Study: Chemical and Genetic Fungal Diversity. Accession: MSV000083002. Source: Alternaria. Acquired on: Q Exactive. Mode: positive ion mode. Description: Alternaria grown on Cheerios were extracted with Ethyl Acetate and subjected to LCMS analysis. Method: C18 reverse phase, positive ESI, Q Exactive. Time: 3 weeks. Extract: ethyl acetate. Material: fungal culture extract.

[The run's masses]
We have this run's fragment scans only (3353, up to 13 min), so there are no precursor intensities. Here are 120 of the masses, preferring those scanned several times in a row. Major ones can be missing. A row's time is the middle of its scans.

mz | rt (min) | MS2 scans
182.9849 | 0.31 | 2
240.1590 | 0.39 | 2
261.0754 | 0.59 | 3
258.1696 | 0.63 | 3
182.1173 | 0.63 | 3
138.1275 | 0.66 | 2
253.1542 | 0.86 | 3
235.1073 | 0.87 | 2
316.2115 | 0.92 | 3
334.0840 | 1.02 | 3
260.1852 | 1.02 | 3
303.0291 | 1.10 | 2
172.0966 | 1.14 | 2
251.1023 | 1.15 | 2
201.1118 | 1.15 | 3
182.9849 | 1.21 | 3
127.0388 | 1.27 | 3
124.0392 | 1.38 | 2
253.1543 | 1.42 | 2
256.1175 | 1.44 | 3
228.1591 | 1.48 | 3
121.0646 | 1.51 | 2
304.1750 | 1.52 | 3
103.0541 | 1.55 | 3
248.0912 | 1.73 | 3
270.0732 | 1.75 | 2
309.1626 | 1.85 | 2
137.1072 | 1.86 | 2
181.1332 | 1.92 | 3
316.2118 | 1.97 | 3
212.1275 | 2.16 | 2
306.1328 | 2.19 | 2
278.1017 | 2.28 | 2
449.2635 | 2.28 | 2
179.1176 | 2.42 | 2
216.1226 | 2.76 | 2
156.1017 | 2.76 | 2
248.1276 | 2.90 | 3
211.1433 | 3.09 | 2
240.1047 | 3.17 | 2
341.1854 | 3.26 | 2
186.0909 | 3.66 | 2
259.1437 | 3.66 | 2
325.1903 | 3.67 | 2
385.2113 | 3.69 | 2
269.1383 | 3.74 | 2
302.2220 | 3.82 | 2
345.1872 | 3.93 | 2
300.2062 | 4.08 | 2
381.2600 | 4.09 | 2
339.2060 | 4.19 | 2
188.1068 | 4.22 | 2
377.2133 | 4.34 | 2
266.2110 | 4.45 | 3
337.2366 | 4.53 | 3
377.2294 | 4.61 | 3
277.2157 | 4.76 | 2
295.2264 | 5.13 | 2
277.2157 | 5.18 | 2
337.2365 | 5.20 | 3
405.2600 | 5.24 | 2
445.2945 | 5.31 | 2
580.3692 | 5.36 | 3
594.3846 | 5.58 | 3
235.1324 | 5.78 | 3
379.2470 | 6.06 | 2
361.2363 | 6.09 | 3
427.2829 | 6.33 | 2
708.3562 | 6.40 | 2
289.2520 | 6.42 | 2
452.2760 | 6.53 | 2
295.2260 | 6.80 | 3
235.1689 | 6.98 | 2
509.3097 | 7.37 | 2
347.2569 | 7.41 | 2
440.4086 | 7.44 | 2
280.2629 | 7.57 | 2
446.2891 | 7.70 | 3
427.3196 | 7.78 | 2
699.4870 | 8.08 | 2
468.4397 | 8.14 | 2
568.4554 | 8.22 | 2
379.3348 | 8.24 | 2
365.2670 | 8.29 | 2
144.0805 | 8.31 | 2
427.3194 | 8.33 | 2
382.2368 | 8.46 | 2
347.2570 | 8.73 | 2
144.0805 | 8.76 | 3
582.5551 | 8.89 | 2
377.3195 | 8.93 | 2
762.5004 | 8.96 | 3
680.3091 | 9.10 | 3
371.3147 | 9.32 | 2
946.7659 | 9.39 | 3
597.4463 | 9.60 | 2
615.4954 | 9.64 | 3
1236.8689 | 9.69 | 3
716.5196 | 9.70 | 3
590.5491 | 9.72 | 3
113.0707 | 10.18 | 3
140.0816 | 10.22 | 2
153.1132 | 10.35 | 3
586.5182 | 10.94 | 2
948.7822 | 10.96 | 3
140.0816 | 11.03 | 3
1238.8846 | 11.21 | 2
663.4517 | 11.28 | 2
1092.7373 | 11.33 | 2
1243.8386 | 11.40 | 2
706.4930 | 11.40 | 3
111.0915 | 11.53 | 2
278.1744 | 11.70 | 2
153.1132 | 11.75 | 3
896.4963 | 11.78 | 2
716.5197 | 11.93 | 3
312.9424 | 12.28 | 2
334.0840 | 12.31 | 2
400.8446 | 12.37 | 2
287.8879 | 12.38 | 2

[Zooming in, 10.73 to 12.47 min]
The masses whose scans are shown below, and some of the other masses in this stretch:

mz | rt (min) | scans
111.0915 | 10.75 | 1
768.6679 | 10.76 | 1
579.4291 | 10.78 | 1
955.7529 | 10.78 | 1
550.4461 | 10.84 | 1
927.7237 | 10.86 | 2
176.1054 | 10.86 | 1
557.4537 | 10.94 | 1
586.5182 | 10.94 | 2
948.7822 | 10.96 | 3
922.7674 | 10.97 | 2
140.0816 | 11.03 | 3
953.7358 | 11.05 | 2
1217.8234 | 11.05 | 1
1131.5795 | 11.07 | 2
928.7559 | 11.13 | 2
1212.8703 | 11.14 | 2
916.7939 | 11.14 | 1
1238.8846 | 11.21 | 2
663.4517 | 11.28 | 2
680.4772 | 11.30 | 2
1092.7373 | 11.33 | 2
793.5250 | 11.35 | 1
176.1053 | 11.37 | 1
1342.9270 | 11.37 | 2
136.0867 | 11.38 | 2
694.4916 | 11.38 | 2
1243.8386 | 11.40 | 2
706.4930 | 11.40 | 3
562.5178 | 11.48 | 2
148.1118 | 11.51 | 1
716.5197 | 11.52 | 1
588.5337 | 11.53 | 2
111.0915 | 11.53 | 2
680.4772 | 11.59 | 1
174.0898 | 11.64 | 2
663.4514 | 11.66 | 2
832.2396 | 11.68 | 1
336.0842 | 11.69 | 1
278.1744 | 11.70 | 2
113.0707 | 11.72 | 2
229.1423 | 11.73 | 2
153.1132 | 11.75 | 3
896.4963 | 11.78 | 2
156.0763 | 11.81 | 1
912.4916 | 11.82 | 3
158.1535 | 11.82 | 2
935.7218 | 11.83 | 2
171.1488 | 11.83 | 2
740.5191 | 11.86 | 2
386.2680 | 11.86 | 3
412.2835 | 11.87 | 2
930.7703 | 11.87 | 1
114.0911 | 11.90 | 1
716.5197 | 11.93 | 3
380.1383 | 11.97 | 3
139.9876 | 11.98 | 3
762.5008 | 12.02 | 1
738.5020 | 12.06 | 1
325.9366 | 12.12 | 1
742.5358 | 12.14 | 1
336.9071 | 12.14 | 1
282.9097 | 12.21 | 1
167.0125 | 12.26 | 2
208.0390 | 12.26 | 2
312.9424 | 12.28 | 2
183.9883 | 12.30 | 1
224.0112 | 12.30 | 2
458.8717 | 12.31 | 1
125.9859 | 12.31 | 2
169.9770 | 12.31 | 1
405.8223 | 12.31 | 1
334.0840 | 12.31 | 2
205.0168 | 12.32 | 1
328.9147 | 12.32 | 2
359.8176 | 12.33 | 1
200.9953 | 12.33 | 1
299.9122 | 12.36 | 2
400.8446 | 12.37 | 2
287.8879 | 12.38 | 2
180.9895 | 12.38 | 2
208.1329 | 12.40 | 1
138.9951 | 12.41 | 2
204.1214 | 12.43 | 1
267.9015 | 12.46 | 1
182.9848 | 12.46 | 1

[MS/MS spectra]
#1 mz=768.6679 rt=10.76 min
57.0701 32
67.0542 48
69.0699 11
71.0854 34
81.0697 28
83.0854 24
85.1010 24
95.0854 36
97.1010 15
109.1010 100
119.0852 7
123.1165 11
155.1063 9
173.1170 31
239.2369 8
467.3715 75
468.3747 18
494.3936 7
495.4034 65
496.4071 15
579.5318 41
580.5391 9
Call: Tentative composition C46H90NO7+.

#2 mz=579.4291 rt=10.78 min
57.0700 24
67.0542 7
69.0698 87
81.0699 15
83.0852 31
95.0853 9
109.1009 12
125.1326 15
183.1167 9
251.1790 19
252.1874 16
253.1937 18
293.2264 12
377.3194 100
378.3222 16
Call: By mass alone: 125.1326 C9H17+, 83.0852 C6H11+, 81.0699 C6H9+, 69.0698 C5H9+, 57.0700 C4H9+. Formula: undetermined. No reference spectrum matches.

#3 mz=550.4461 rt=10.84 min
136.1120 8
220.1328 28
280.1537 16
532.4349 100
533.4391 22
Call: Tentative composition C33H60NO5+. (p = 0.68)

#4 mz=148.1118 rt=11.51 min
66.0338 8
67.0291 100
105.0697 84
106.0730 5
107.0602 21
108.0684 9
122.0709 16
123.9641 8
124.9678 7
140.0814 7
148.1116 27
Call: Tentative composition C10H14N+. May be an in-source fragment.

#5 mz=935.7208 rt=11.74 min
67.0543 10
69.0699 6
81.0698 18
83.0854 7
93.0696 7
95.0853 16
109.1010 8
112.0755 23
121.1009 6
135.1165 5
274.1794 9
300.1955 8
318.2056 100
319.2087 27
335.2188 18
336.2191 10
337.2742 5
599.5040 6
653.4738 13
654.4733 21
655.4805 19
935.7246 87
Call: Tentative composition C57H98NaO8+. What was isolated is the M+2 isotope of that ion.

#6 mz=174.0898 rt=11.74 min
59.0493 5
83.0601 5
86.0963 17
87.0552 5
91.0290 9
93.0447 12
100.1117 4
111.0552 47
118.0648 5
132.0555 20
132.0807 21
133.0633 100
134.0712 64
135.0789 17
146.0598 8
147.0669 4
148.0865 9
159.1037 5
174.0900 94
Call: By mass alone: 134.0712 C7H8N3+, 132.0807 C9H10N+, 132.0555 C7H6N3+, 86.0963 C5H12N+, 59.0493 C3H7O+. Formula: undetermined. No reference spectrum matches.

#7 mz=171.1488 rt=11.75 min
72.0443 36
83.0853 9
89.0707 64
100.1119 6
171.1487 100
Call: C9H19N2O+; most likely C9H18N2O as [M+H]+. No structure assigned. (p = 0.90).
Candidates for C9H18N2O [M+H]+, with the chance of each: 3-Cyclohexyl-1,1-dimethylurea, CN(C)C(=O)NC1CCCCC1: 28% | not listed: 72%

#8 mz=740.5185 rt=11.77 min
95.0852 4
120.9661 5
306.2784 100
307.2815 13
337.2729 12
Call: Tentatively LNAPE 18:2/N-18:2, CCCCCC=CCC=CCCCCCCCC(=O)NCCOP(=O)(O)OCC(O)COC(=O)CCCCCCCC=CCC=CCCCCC or a related isomer (C41H74NO8P, [M+H]+). (p = 0.62) Likely class: Glycerophospholipids.

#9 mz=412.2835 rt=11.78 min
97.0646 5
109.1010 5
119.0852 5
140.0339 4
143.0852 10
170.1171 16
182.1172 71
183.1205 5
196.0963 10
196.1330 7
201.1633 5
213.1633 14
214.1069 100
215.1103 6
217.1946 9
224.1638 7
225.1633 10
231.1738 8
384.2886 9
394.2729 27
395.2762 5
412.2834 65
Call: Neutral losses: H2O to 394.2729. Composition C26H38NO3+; not identified further. (p = 0.99) Likely class: Prenol lipids.

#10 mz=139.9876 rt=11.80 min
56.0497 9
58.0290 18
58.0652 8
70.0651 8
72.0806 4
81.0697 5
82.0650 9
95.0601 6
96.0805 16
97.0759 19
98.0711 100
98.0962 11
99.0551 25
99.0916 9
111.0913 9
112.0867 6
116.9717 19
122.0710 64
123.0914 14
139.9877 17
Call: Formula: undetermined. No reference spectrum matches.

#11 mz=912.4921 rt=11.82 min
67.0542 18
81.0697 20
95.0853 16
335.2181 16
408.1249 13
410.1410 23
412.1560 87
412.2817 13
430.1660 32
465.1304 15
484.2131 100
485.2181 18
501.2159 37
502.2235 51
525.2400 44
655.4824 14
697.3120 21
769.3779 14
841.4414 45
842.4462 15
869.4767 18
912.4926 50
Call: By mass alone: 95.0853 C7H11+, 81.0697 C6H9+, 67.0542 C5H7+. Formula: undetermined. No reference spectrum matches.

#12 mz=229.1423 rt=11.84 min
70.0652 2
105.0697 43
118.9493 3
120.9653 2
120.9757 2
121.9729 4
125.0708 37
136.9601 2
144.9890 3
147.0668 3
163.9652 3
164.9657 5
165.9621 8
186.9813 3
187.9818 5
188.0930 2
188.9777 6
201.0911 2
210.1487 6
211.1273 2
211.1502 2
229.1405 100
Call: Formula: undetermined. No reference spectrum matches.

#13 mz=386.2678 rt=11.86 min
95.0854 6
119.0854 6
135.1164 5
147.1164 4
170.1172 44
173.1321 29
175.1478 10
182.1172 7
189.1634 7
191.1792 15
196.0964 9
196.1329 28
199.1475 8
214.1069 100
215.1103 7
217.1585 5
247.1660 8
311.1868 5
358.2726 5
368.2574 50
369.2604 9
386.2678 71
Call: Neutral losses: H2O to 368.2574. C24H36NO3+; most likely C24H35NO3 as [M+H]+. No structure assigned. (p = 0.92)

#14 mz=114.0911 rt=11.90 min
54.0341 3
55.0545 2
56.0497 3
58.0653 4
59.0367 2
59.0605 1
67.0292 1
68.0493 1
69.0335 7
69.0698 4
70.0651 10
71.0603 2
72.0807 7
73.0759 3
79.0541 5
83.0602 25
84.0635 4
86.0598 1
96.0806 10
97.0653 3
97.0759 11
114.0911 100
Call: Neutral losses: H2O to 96.0806, H2O + NH3 to 79.0541, C2H2O to 72.0807, C2H7N to 69.0335. C6H12NO+; most likely C6H11NO as [M+H]+. No structure assigned. (p = 0.80).
Candidates for C6H11NO [M+H]+, with the chance of each: Caprolactam, OC1=NCCCCC1: 41% | 3-iminohexan-2-one, CCCC(=N)C(C)=O: 4% | not listed: 55%

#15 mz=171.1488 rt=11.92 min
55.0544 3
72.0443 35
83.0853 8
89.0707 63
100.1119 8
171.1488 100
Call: C9H19N2O+; most likely C9H18N2O as [M+H]+. No structure assigned. (p = 0.90).
Candidates for C9H18N2O [M+H]+, with the chance of each: 3-Cyclohexyl-1,1-dimethylurea, CN(C)C(=O)NC1CCCCC1: 28% | not listed: 72%

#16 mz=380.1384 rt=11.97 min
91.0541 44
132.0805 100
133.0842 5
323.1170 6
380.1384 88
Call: Likely Benzomalvin B, CN1C(=O)c2ccccc2-n2c(nc3ccccc3c2=O)C1=Cc1ccccc1 (C24H17N3O2, [M+H]+). (p = 0.73). Likely class: Pyrimidodiazepines.
Candidates for C24H17N3O2 [M+H]+, with the chance of each: Benzomalvin B, CN1C(=O)c2ccccc2-n2c(nc3ccccc3c2=O)C1=Cc1ccccc1: 73% | not listed: 27%

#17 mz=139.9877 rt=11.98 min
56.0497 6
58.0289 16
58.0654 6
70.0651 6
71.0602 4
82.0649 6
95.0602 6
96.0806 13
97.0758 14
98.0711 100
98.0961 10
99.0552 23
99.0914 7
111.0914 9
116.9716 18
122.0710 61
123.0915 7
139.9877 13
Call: Formula: undetermined. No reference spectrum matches.

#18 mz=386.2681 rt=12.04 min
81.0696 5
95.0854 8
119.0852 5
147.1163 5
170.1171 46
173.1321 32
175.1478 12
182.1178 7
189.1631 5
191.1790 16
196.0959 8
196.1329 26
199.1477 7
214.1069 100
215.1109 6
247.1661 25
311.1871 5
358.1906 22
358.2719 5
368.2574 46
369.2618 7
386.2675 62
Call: Neutral losses: H2O to 368.2574. C24H36NO3+; most likely C24H35NO3 as [M+H]+. No structure assigned. (p = 0.91)

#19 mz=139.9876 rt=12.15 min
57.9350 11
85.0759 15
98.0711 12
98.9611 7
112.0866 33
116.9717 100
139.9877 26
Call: Likely inorganic or metal-containing ion. A better scan would help confirm this. (p = 0.78)

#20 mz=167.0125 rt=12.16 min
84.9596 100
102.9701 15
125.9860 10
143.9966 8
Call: Likely inorganic or metal-containing ion. (p = 0.80)

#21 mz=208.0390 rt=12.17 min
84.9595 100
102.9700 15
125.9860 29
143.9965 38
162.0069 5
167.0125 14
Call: Reads as calcium adduct ion (CaC7H10N3O2+). (p = 0.80)

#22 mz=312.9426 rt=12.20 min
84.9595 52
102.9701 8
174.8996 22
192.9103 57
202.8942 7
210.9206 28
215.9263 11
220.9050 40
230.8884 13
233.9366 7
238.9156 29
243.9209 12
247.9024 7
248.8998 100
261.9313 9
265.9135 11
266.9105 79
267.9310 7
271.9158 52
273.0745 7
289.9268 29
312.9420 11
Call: Likely inorganic or metal-containing ion. (p = 0.80)

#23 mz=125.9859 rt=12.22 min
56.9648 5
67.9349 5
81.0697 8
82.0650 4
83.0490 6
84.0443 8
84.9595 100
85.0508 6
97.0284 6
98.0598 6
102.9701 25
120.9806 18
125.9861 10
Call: Reads as calcium adduct ion (CaC3H4NO2+). (p = 0.65)

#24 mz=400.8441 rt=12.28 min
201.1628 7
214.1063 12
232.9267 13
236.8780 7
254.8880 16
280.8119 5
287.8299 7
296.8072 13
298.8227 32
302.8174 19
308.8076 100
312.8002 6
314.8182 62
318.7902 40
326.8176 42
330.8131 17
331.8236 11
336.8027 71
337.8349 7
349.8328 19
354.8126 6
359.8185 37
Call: Likely inorganic or metal-containing ion. (p = 0.80)

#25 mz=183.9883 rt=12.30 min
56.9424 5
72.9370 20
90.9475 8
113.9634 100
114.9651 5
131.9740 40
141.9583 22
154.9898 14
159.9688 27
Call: Likely inorganic or metal-containing ion. (p = 0.80)

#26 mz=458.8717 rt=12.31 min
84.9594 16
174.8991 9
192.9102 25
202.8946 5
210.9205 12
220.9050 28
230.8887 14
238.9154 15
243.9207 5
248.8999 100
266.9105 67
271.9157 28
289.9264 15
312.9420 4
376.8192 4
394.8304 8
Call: Likely inorganic or metal-containing ion. (p = 0.80)

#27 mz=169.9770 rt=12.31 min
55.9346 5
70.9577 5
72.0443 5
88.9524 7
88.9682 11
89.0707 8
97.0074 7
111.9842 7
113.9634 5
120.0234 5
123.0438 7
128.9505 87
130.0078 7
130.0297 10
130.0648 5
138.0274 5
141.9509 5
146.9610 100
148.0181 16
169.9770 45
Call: Likely inorganic or metal-containing ion. (p = 0.80)

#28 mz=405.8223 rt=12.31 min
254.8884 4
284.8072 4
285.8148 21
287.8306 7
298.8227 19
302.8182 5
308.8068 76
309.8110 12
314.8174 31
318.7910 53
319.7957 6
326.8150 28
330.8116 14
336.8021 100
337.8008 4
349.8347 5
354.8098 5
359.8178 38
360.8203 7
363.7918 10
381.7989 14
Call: Likely inorganic or metal-containing ion. (p = 0.80)

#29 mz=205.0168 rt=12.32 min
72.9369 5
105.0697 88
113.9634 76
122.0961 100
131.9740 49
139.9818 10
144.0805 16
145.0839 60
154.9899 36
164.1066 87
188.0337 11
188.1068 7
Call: Reads as iron adduct ion (FeC7H9N4+). A better scan would help confirm this. (p = 0.71)

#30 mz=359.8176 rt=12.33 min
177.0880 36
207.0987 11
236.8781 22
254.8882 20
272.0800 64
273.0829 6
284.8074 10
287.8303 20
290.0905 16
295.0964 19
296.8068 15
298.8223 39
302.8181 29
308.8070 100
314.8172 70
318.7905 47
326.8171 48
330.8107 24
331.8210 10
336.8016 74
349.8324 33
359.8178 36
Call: Likely inorganic or metal-containing ion. (p = 0.80)

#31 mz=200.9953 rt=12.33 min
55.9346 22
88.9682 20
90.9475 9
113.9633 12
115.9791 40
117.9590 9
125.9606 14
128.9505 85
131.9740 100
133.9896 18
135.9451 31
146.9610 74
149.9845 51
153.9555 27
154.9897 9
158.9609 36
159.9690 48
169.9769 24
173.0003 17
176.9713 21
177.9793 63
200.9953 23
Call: Likely inorganic or metal-containing ion. (p = 0.80)

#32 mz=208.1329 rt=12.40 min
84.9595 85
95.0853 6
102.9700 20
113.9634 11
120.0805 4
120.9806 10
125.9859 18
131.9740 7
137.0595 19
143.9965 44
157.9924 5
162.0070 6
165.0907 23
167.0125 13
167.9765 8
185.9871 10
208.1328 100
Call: Tentative composition C12H18NO2+. Much of the strong signal is not assigned to this ion.

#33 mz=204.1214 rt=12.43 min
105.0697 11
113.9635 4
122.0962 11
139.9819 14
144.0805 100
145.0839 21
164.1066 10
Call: Formula: undetermined. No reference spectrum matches.

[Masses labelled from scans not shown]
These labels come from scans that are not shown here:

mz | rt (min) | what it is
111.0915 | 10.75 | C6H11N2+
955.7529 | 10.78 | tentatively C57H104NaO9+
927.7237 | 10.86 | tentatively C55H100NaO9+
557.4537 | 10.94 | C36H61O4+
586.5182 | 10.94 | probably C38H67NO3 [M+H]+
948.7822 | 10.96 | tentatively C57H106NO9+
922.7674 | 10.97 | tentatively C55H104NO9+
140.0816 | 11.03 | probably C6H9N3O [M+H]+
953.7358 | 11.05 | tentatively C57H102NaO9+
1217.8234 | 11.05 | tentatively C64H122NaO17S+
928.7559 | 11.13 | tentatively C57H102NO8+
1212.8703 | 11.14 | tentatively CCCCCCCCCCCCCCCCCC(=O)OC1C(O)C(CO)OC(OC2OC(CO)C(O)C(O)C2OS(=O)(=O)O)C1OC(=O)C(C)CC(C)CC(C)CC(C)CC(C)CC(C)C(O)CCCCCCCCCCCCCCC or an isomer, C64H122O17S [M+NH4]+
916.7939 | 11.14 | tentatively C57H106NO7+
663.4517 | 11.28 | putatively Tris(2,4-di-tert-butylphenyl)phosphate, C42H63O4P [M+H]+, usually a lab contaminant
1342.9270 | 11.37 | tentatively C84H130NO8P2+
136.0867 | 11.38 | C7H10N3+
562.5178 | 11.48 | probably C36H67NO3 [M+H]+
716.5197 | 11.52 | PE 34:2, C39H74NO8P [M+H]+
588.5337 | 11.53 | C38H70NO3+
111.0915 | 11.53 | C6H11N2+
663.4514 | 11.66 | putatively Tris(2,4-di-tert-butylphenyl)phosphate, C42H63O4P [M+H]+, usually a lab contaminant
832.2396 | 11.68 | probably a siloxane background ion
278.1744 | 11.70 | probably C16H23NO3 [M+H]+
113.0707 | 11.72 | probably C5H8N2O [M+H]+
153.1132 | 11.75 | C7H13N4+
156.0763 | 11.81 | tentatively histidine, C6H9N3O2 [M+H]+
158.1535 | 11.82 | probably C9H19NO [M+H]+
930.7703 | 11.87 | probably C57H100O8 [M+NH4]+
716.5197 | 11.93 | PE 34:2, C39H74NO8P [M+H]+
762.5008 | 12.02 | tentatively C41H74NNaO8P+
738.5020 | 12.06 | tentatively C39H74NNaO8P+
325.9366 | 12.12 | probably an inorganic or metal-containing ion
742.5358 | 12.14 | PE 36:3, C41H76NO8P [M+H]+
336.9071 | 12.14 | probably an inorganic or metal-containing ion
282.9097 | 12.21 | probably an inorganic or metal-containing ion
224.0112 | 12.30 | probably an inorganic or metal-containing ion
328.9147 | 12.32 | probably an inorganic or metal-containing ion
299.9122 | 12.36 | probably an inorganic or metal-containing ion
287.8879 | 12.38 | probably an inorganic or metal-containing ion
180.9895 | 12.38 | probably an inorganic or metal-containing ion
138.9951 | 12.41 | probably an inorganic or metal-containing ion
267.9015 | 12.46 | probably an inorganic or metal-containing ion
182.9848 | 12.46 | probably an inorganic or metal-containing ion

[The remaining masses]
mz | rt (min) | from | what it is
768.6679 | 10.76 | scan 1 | tentatively C46H90NO7+
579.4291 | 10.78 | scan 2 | unknown
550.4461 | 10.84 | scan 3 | tentatively C33H60NO5+
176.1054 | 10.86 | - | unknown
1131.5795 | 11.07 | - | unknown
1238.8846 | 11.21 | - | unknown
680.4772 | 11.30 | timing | probably [M+NH4]+ of the molecule that gives 663.4517 (putatively Tris(2,4-di-tert-butylphenyl)phosphate), usually a lab contaminant
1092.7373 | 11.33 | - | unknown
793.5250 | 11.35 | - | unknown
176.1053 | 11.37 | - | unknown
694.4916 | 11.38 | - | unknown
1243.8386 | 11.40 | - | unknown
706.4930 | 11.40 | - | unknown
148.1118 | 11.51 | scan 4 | tentatively C10H14N+
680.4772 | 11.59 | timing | probably [M+NH4]+ of the molecule that gives 663.4514 (putatively Tris(2,4-di-tert-butylphenyl)phosphate), usually a lab contaminant
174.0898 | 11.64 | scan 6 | unknown
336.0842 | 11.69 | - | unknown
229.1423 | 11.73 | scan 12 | unknown
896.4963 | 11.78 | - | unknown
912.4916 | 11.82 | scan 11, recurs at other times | unknown (perhaps background, or a peak's tail)
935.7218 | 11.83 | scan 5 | perhaps an isotope peak of C57H98NaO8+
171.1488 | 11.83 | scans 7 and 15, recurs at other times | probably C9H18N2O [M+H]+ (perhaps background, or a peak's tail)
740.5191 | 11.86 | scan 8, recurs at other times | tentatively LNAPE 18:2/N-18:2 or an isomer, C41H74NO8P [M+H]+ (perhaps background, or a peak's tail)
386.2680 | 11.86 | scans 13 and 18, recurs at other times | probably C24H35NO3 [M+H]+ (perhaps background, or a peak's tail)
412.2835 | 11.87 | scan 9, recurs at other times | C26H38NO3+ (perhaps background, or a peak's tail)
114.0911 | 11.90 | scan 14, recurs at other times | probably C6H11NO [M+H]+ (perhaps background, or a peak's tail)
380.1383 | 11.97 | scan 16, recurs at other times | likely Benzomalvin B, C24H17N3O2 [M+H]+ (perhaps background, or a peak's tail)
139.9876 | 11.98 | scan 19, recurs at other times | probably an inorganic or metal-containing ion (perhaps background, or a peak's tail)
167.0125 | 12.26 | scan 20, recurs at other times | probably an inorganic or metal-containing ion (perhaps background, or a peak's tail)
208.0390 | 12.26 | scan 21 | probably a calcium adduct ion
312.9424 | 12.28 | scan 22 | probably an inorganic or metal-containing ion
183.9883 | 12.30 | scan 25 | probably an inorganic or metal-containing ion
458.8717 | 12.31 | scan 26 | probably an inorganic or metal-containing ion
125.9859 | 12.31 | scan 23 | probably a calcium adduct ion
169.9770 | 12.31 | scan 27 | probably an inorganic or metal-containing ion
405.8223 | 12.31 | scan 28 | probably an inorganic or metal-containing ion
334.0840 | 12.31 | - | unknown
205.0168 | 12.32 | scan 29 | probably an iron adduct ion
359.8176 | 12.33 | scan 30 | probably an inorganic or metal-containing ion
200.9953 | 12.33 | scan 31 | probably an inorganic or metal-containing ion
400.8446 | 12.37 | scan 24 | probably an inorganic or metal-containing ion
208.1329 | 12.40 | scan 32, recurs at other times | tentatively C12H18NO2+ (the spectrum may be mixed) (perhaps background, or a peak's tail)
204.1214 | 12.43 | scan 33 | unknown

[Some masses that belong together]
- At 11.28 min, 2 masses probably come from one molecule, putatively Tris(2,4-di-tert-butylphenyl)phosphate (C42H63O4P), usually a lab contaminant: 663.4517 [M+H]+ and 680.4772 [M+NH4]+.
- At 11.66 min, 2 masses probably come from one molecule, putatively Tris(2,4-di-tert-butylphenyl)phosphate (C42H63O4P), usually a lab contaminant: 663.4514 [M+H]+ and 680.4772 [M+NH4]+.